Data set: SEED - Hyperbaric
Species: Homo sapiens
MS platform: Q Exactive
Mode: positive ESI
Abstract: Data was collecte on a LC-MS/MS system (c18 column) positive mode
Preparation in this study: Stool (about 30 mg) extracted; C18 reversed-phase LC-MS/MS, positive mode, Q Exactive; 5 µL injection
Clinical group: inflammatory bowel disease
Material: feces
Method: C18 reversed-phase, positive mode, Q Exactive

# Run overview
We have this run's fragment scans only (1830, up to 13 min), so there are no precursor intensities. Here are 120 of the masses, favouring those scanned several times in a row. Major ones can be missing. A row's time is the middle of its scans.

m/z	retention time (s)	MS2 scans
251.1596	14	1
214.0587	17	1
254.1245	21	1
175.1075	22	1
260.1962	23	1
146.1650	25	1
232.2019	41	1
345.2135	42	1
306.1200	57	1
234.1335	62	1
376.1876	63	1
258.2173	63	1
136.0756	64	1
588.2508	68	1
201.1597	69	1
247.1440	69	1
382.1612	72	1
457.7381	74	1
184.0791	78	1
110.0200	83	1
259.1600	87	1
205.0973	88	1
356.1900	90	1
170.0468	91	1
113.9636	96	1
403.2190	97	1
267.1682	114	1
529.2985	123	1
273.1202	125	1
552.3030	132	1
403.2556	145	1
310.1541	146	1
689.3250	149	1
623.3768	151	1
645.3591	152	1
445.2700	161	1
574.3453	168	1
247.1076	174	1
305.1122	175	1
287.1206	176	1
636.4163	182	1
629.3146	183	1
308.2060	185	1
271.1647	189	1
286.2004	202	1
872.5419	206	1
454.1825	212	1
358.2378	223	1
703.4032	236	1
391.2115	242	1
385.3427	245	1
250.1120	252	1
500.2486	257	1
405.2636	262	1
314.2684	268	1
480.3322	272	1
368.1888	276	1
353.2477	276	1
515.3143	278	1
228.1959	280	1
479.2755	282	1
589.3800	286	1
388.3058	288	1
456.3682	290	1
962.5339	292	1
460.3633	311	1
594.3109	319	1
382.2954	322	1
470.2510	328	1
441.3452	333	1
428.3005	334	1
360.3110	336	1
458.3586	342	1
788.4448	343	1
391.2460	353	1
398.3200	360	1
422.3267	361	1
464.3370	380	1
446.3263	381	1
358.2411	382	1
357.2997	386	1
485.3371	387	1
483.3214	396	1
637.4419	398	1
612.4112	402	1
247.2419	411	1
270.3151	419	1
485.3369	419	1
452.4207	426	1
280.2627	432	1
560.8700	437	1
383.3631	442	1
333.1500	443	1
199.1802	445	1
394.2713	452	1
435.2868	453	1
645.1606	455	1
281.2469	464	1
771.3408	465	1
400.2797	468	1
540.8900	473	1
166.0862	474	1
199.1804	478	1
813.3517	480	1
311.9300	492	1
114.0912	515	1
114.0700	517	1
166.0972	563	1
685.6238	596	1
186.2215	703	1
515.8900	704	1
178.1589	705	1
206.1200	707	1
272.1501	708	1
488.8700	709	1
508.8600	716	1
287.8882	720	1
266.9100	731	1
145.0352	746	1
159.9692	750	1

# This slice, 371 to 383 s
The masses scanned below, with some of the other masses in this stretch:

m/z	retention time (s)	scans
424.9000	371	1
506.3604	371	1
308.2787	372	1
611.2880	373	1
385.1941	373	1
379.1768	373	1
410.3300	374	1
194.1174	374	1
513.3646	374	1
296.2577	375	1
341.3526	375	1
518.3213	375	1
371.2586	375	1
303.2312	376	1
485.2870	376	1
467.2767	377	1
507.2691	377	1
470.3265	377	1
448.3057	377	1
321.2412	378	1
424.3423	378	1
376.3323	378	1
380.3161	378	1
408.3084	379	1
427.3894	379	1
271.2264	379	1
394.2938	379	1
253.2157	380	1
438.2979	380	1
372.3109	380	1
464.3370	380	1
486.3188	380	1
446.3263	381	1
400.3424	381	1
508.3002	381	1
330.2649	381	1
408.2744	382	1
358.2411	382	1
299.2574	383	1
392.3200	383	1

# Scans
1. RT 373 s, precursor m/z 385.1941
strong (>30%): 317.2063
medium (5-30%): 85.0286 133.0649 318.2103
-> Best ion formula, uncertain: C22H29N2O2S+.

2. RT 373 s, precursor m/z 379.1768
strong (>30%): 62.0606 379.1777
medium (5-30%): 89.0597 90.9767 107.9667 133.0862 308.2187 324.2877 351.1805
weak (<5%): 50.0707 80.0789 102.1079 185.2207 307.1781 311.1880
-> Small ions: 133.0862 C6H13O3+, 89.0597 C4H9O2+, 62.0606 C2H8NO+. Often a marker: 133.0862 (polyethylene glycol unit), 89.0597 (polyethylene glycol unit); isomers are possible. Formula: undetermined. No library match.

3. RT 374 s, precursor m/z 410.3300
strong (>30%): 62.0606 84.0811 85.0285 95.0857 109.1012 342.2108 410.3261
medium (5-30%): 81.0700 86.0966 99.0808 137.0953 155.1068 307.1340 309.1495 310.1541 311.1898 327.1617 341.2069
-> Small ions: 155.1068 C9H15O2+, 109.1012 C8H13+, 99.0808 C6H11O+, 95.0857 C7H11+, 86.0966 C5H12N+, 85.0285 C4H5O2+, 84.0811 C5H10N+, 81.0700 C6H9+, 62.0606 C2H8NO+. Often a marker: 84.0811 (lysine or pipecolate immonium); isomers are possible. Formula: undetermined. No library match.

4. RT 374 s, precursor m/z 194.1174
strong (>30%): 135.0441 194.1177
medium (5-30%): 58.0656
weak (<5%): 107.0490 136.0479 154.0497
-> Tentatively (4-carboxyphenyl)methyl-trimethylazanium, C[N+](C)(C)Cc1ccc(C(=O)O)cc1 (C11H16NO2, [M]+).
Peak formulas, by exact mass: 58.0656 C3H8N+; 107.0490 C7H7O+ (C4H9NO lost); 135.0441 C8H7O2+ (C3H9N lost); 194.1177 C11H16NO2+ (precursor)
Chance of each structure for C11H16NO2 [M]+: (4-carboxyphenyl)methyl-trimethylazanium, C[N+](C)(C)Cc1ccc(C(=O)O)cc1 (0.58); (3-carboxyphenyl)methyl-trimethylazanium, C[N+](C)(C)Cc1cccc(C(=O)O)c1 (0.06); something else (0.36)

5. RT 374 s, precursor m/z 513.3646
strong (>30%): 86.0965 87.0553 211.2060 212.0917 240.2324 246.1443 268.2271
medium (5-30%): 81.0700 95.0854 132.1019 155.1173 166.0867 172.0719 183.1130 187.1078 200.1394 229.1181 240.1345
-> Likely formula C26H48N4O6 ([M+H]+, ion C26H49N4O6+). Likely class: Carboxylic acids and derivatives.
Peak formulas, by exact mass: 81.0700 C6H9+; 86.0965 C5H12N+; 87.0553 C3H7N2O+; 95.0854 C7H11+; 132.1019 C6H14NO2+; 155.1173 C8H15N2O+; 166.0867 C9H12NO2+; 172.0719 C6H10N3O3+; 183.1130 C9H15N2O2+; 187.1078 C8H15N2O3+; 200.1394 C9H18N3O2+; 211.2060 C14H27O+; 212.0917 C10H14NO4+; 229.1181 C10H17N2O4+; 240.1345 C11H18N3O3+; 240.2324 C15H30NO+; 246.1443 C10H20N3O4+; 268.2271 C16H30NO2+

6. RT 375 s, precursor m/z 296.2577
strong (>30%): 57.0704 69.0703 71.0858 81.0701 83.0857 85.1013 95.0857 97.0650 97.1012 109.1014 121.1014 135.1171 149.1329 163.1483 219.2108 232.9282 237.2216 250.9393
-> Best ion formula, uncertain: C18H34NO2+.
Peak formulas, by exact mass: 57.0704 C4H9+; 69.0703 C5H9+; 71.0858 C5H11+; 81.0701 C6H9+; 83.0857 C6H11+; 85.1013 C6H13+; 95.0857 C7H11+; 97.0650 C6H9O+; 97.1012 C7H13+; 109.1014 C8H13+; 121.1014 C9H13+; 135.1171 C10H15+; 149.1329 C11H17+; 163.1483 C12H19+; 219.2108 C16H27+ (C2H7NO2 lost); 237.2216 C16H29O+ (C2H5NO lost)

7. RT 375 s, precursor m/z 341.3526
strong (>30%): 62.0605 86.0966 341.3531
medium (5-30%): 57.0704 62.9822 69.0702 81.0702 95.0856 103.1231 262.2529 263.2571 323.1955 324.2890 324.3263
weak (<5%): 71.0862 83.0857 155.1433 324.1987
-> Likely formula C21H44N2O ([M+H]+, ion C21H45N2O+).
Peak formulas, by exact mass: 57.0704 C4H9+; 62.0605 C2H8NO+; 69.0702 C5H9+; 71.0862 C5H11+; 81.0702 C6H9+; 83.0857 C6H11+; 86.0966 C5H12N+; 95.0856 C7H11+; 103.1231 C5H15N2+; 155.1433 C10H19O+; 324.3263 C21H42NO+ (NH3 lost); 341.3531 C21H45N2O+ (precursor)

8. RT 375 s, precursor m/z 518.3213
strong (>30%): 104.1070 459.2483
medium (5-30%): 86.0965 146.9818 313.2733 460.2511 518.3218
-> C24H50NO7P, seen as [M+Na]+: LPC 16:0. Class: lysophosphatidylcholine.
Peak formulas, by exact mass: 86.0965 C5H12N+; 104.1070 C5H14NO+; 146.9818 C2H5NaO4P+; 313.2733 C19H37O3+; 459.2483 C21H41NaO7P+ (C3H9N lost); 518.3218 C24H50NNaO7P+ (precursor)

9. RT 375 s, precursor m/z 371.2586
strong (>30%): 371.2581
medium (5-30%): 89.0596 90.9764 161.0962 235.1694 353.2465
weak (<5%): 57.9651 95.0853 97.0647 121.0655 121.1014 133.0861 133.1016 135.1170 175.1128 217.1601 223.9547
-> Likely 3-oxochola-4,6-dien-24-oate, CC(CCC(=O)O)C1CCC2C3C=CC4=CC(=O)CCC4(C)C3CCC12C (C24H34O3, [M+H]+).
Peak formulas, by exact mass: 95.0853 C7H11+; 97.0647 C6H9O+; 121.0655 C8H9O+; 121.1014 C9H13+; 133.1016 C10H13+; 135.1170 C10H15+; 161.0962 C11H13O+; 175.1128 C12H15O+; 235.1694 C15H23O2+; 353.2465 C24H33O2+ (H2O lost); 371.2581 C24H35O3+ (precursor)
Chance of each structure for C24H34O3 [M+H]+: 3-oxochola-4,6-dien-24-oate, CC(CCC(=O)O)C1CCC2C3C=CC4=CC(=O)CCC4(C)C3CCC12C (0.79); something else (0.21)

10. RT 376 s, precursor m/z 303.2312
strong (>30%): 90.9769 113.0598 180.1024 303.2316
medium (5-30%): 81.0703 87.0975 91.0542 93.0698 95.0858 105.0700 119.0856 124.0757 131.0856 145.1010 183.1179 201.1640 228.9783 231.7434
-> Composition C20H31O2+; not identified further.
Peak formulas, by exact mass: 81.0703 C6H9+; 91.0542 C7H7+; 93.0698 C7H9+; 95.0858 C7H11+; 105.0700 C8H9+; 113.0598 C6H9O2+; 119.0856 C9H11+; 131.0856 C10H11+; 145.1010 C11H13+; 201.1640 C15H21+; 303.2316 C20H31O2+ (precursor)
Chance of each structure for C20H30O2 [M+H]+: Stenbolone, CC1=CC2(C)C(CCC3C2CCC2(C)C(O)CCC32)CC1=O (0.06); CC1CCC2C3CCC4=CC(=O)C(O)CC4(C)C3CCC12C (0.04); something else (0.90)

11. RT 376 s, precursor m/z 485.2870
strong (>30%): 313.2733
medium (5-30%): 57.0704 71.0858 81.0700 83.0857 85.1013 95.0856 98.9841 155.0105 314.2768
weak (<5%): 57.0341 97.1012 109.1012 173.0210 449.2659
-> Level 3: C22H45O9P | [M+H]+ | LPG 16:0 or isomer.
Peak formulas, by exact mass: 109.1012 C8H13+; 155.0105 C3H8O5P+; 173.0210 C3H10O6P+; 313.2733 C19H37O3+; 449.2659 C22H42O7P+ (2 H2O lost)

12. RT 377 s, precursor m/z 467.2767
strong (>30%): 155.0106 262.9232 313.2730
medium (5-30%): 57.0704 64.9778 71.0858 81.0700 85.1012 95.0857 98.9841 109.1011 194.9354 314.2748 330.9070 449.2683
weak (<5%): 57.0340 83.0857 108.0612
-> Composition C22H44O8P+; not identified further.
Peak formulas, by exact mass: 57.0340 C3H5O+; 57.0704 C4H9+; 71.0858 C5H11+; 81.0700 C6H9+; 85.1012 C6H13+; 95.0857 C7H11+; 98.9841 H4O4P+; 109.1011 C8H13+; 155.0106 C3H8O5P+; 313.2730 C19H37O3+; 449.2683 C22H42O7P+ (H2O lost)

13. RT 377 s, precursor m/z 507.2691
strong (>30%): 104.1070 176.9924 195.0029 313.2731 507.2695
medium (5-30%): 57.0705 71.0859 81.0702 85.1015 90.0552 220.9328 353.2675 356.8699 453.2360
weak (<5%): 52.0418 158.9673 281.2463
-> Elutes with scan 11, and together they fit one molecule, C22H45O9P, as [M+H]+ there and [M+Na]+ here. Lipid LPG 16:0 (C22H45O9P, [M+Na]+); chains and positions are not fixed.
Peak formulas, by exact mass: 57.0705 C4H9+; 71.0859 C5H11+; 81.0702 C6H9+; 85.1015 C6H13+; 176.9924 C3H7NaO5P+; 195.0029 C3H9NaO6P+; 281.2463 C16H34NaO2+; 313.2731 C19H37O3+; 507.2695 C22H45NaO9P+ (precursor)

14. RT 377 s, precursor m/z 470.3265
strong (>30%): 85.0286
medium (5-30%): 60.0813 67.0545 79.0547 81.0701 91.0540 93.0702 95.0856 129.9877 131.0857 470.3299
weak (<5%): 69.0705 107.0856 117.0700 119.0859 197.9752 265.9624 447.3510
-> Tentatively the lipid CAR 22:7 (C29H43NO4, [M+H]+).
Peak formulas, by exact mass: 60.0813 C3H10N+; 67.0545 C5H7+; 79.0547 C6H7+; 81.0701 C6H9+; 85.0286 C4H5O2+; 91.0540 C7H7+; 93.0702 C7H9+; 95.0856 C7H11+; 131.0857 C10H11+; 470.3299 C29H44NO4+ (precursor)

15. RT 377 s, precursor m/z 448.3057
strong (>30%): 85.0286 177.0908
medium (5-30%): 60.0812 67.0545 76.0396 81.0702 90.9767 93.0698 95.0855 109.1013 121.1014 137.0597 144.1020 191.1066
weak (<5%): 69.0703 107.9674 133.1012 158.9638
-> Composition C26H42NO5+; not identified further.
Peak formulas, by exact mass: 60.0812 C3H10N+; 67.0545 C5H7+; 76.0396 C2H6NO2+; 81.0702 C6H9+; 85.0286 C4H5O2+; 93.0698 C7H9+; 95.0855 C7H11+; 109.1013 C8H13+; 121.1014 C9H13+; 133.1012 C10H13+; 137.0597 C8H9O2+; 144.1020 C7H14NO2+; 177.0908 C11H13O2+; 191.1066 C12H15O2+

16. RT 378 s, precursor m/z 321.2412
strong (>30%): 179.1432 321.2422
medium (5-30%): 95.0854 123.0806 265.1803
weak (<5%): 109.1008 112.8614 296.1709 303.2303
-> Composition C20H33O3+; not identified further.
Peak formulas, by exact mass: 95.0854 C7H11+; 109.1008 C8H13+; 123.0806 C8H11O+; 179.1432 C12H19O+; 265.1803 C16H25O3+ (C4H8 lost); 321.2422 C20H33O3+ (precursor)

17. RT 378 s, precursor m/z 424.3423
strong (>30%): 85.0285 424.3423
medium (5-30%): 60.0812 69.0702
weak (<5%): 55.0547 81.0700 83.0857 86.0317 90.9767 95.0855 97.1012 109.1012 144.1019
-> Composition C25H46NO4+; not identified further. Likely class: Fatty Acyls.
Peak formulas, by exact mass: 60.0812 C3H10N+; 69.0702 C5H9+; 83.0857 C6H11+; 85.0285 C4H5O2+; 424.3423 C25H46NO4+ (precursor)

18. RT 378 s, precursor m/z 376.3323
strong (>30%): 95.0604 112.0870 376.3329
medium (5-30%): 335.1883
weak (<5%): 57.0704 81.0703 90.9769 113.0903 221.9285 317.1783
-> Likely formula C23H41N3O ([M+H]+, ion C23H42N3O+). Likely class: Fatty Acyls.
Peak formulas, by exact mass: 95.0604 C5H7N2+; 112.0870 C5H10N3+; 376.3329 C23H42N3O+ (precursor)

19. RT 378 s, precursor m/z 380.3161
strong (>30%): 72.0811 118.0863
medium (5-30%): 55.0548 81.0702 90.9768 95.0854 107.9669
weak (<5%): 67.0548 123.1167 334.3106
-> Likely formula C23H41NO3 ([M+H]+, ion C23H42NO3+). Likely class: Carboxylic acids and derivatives.
Peak formulas, by exact mass: 55.0548 C4H7+; 72.0811 C4H10N+; 81.0702 C6H9+; 95.0854 C7H11+; 118.0863 C5H12NO2+

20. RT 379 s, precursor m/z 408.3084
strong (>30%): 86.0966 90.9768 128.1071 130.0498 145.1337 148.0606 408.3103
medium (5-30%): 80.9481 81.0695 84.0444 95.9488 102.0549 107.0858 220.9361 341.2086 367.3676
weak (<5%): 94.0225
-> Best ion formula, uncertain: C22H43NNaO4+. Likely class: Fatty Acyls. This ion alone may not settle the call.
Peak formulas, by exact mass: 81.0695 C6H9+; 84.0444 C4H6NO+; 86.0966 C5H12N+; 102.0549 C4H8NO2+; 107.0858 C8H11+; 128.1071 C7H14NO+; 130.0498 C5H8NO3+; 148.0606 C5H10NO4+; 408.3103 C22H43NNaO4+ (precursor)

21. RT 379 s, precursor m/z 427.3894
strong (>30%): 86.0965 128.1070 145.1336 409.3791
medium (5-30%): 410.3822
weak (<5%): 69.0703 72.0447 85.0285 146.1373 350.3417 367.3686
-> Likely formula C25H50N2O3 ([M+H]+, ion C25H51N2O3+).
Peak formulas, by exact mass: 72.0447 C3H6NO+; 86.0965 C5H12N+; 128.1070 C7H14NO+; 145.1336 C7H17N2O+; 350.3417 C23H44NO+ (C2H7NO2 lost); 367.3686 C23H47N2O+ (C2H4O2 lost); 409.3791 C25H49N2O2+ (H2O lost)
Chance of each structure for C25H50N2O3 [M+H]+: CCCCCCC(O)CCCCCCCCCCC(=O)NCCCCCNC(C)=O (in silico) (0.13); something else (0.87)

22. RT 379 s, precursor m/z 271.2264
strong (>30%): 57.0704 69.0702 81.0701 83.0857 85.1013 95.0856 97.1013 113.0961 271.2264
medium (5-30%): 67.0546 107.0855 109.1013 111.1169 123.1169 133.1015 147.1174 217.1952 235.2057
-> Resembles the [M+H-H2O]+ spectrum of 9,10-Dihydroxystearic acid (CCCCCCCCC(O)C(O)CCCCCCCC(=O)O, m/z 299.2581); the precursor differs by -C2H4. (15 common, 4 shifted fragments) That gives C16H31O3+. The formula is firmer than the structure.
Peak formulas, by exact mass: 57.0704 C4H9+; 67.0546 C5H7+; 69.0702 C5H9+; 81.0701 C6H9+; 83.0857 C6H11+; 85.1013 C6H13+; 95.0856 C7H11+; 97.1013 C7H13+; 109.1013 C8H13+; 111.1169 C8H15+; 113.0961 C7H13O+; 123.1169 C9H15+; 133.1015 C10H13+; 147.1174 C11H15+; 217.1952 C16H25+ (3 H2O lost); 235.2057 C16H27O+ (2 H2O lost); 271.2264 C16H31O3+ (precursor)

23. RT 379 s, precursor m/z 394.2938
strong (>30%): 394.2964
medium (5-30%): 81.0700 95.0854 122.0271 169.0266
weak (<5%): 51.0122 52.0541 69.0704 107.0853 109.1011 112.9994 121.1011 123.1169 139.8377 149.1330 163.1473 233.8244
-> Small ions: 149.1330 C11H17+, 123.1169 C9H15+, 121.1011 C9H13+, 109.1011 C8H13+, 107.0853 C8H11+, 95.0854 C7H11+, 81.0700 C6H9+, 69.0704 C5H9+. Formula: undetermined. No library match.

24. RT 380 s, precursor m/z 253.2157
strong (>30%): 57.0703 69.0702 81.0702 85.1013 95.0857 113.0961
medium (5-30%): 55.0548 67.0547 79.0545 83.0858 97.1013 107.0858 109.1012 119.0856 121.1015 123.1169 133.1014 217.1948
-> Tentatively 10-keto palmitic acid, CCCCCCC(=O)CCCCCCCCC(=O)O (C16H30O3, [M+H-H2O]+). Likely class: Fatty Acyls.
Peak formulas, by exact mass: 55.0548 C4H7+; 57.0703 C4H9+; 67.0547 C5H7+; 69.0702 C5H9+; 79.0545 C6H7+; 81.0702 C6H9+; 83.0858 C6H11+; 85.1013 C6H13+; 95.0857 C7H11+; 97.1013 C7H13+; 107.0858 C8H11+; 109.1012 C8H13+; 113.0961 C7H13O+; 119.0856 C9H11+; 121.1015 C9H13+; 123.1169 C9H15+; 133.1014 C10H13+; 217.1948 C16H25+ (2 H2O lost)
Chance of each structure for C16H30O3 [M+H-H2O]+: 10-keto palmitic acid, CCCCCCC(=O)CCCCCCCCC(=O)O (0.58); something else (0.42)

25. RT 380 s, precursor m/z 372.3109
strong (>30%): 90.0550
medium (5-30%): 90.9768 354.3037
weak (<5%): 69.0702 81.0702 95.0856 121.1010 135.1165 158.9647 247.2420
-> Composition C21H42NO4+; not identified further. Likely class: Carboxylic acids and derivatives.
Peak formulas, by exact mass: 81.0702 C6H9+; 90.0550 C3H8NO2+

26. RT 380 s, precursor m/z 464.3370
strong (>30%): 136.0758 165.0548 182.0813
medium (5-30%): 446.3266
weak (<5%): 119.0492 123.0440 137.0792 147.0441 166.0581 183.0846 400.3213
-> Likely formula C27H45NO5 ([M+H]+, ion C27H46NO5+).
Peak formulas, by exact mass: 119.0492 C8H7O+; 123.0440 C7H7O2+; 136.0758 C8H10NO+; 147.0441 C9H7O2+; 165.0548 C9H9O3+; 182.0813 C9H12NO3+; 446.3266 C27H44NO4+ (H2O lost)

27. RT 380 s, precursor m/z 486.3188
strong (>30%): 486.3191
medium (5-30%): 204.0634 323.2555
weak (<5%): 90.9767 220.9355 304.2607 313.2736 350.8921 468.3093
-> Elutes with scan 26, and together they fit one molecule, C27H45NO5, as [M+H]+ there and [M+Na]+ here. The ion is then C27H45NNaO5+.
Peak formulas, by exact mass: 204.0634 C9H11NNaO3+; 304.2607 C18H35NNaO+; 313.2736 C19H37O3+; 323.2555 C18H36NaO3+; 468.3093 C27H43NNaO4+ (H2O lost); 486.3191 C27H45NNaO5+ (precursor)

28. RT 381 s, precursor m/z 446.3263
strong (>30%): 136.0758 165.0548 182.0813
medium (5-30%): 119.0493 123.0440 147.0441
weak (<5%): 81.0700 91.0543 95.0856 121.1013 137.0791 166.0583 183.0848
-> Elutes with scan 26, and together they fit one molecule, C27H45NO5, as [M+H]+ there and [M+H-H2O]+ here. That would make the ion C27H44NO4+.
Peak formulas, by exact mass: 119.0493 C8H7O+; 123.0440 C7H7O2+; 136.0758 C8H10NO+; 147.0441 C9H7O2+; 165.0548 C9H9O3+; 182.0813 C9H12NO3+

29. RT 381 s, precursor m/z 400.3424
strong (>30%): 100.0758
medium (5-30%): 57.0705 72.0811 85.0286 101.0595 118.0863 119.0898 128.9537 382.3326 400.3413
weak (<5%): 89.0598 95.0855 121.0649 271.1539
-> Composition C23H46NO4+; not identified further.
Peak formulas, by exact mass: 57.0705 C4H9+; 72.0811 C4H10N+; 85.0286 C4H5O2+; 100.0758 C5H10NO+; 101.0595 C5H9O2+; 118.0863 C5H12NO2+; 382.3326 C23H44NO3+ (H2O lost); 400.3413 C23H46NO4+ (precursor)

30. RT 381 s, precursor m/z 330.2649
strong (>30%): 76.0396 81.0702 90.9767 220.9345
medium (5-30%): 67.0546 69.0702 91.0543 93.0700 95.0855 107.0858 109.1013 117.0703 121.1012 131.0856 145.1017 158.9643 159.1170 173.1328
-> Likely formula C18H35NO4 ([M+H]+, ion C18H36NO4+). Likely class: Carboxylic acids and derivatives.
Peak formulas, by exact mass: 67.0546 C5H7+; 69.0702 C5H9+; 76.0396 C2H6NO2+; 81.0702 C6H9+; 91.0543 C7H7+; 93.0700 C7H9+; 95.0855 C7H11+; 107.0858 C8H11+; 109.1013 C8H13+; 117.0703 C9H9+; 121.1012 C9H13+; 131.0856 C10H11+; 145.1017 C11H13+; 159.1170 C12H15+; 173.1328 C13H17+

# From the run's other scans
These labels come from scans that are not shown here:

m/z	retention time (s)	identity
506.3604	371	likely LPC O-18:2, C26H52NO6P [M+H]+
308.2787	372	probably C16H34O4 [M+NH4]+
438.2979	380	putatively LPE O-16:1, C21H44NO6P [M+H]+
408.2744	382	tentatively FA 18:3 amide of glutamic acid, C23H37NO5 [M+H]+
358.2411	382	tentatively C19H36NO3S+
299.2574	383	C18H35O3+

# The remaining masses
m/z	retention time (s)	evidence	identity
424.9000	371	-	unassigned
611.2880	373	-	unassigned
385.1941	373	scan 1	tentatively C22H29N2O2S+
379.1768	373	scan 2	unassigned
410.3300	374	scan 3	unassigned
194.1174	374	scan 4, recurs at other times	tentatively (4-carboxyphenyl)methyl-trimethylazanium, C11H16NO2 [M]+, usually a lab contaminant (perhaps background, or a peak's tail)
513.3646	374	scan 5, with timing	probably C26H48N4O6 [M+H]+, though it may just be [M+NH4]+ of the molecule that gives 518.3213 (putatively LPC 16:0)
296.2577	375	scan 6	tentatively C18H34NO2+
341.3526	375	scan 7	probably C21H44N2O [M+H]+
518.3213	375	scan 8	putatively LPC 16:0, C24H50NO7P [M+Na]+
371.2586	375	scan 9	likely 3-oxochola-4,6-dien-24-oate, C24H34O3 [M+H]+
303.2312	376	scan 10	C20H31O2+
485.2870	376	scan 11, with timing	probably [M+H]+ of the molecule that gives 507.2691 (LPG 16:0)
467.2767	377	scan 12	C22H44O8P+
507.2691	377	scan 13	LPG 16:0, C22H45O9P [M+Na]+
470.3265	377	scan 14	tentatively CAR 22:7, C29H43NO4 [M+H]+
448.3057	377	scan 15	C26H42NO5+
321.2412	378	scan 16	C20H33O3+
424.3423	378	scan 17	C25H46NO4+
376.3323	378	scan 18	probably C23H41N3O [M+H]+
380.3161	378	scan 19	probably C23H41NO3 [M+H]+
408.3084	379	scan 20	tentatively C22H43NNaO4+
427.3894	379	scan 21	probably C25H50N2O3 [M+H]+
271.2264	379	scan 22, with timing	probably [M+H]+ of the molecule that gives 253.2157 (tentatively 10-keto palmitic acid)
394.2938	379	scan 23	unassigned
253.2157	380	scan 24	tentatively 10-keto palmitic acid, C16H30O3 [M+H-H2O]+
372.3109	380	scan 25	C21H42NO4+
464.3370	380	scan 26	probably C27H45NO5 [M+H]+
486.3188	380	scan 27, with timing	probably [M+Na]+ of the molecule that gives 464.3370 (C27H45NO5)
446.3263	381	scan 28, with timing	probably [M+H-H2O]+ of the molecule that gives 464.3370 (C27H45NO5)
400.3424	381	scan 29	C23H46NO4+
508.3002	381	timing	probably [M+2Na-H]+ of the molecule that gives 464.3370 (C27H45NO5)
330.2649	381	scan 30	probably C18H35NO4 [M+H]+
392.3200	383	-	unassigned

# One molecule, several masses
- At 377 s, 2 masses probably come from one molecule, LPG 16:0 (C22H45O9P): 507.2691 [M+Na]+ and 485.2870 [M+H]+.
- At 380 s, 2 masses probably come from one molecule, tentatively 10-keto palmitic acid (C16H30O3): 253.2157 [M+H-H2O]+ and 271.2264 [M+H]+.
- At 380 s, 4 masses probably come from one molecule, C27H45NO5: 464.3370 [M+H]+, 486.3188 [M+Na]+, 446.3263 [M+H-H2O]+ and 508.3002 [M+2Na-H]+.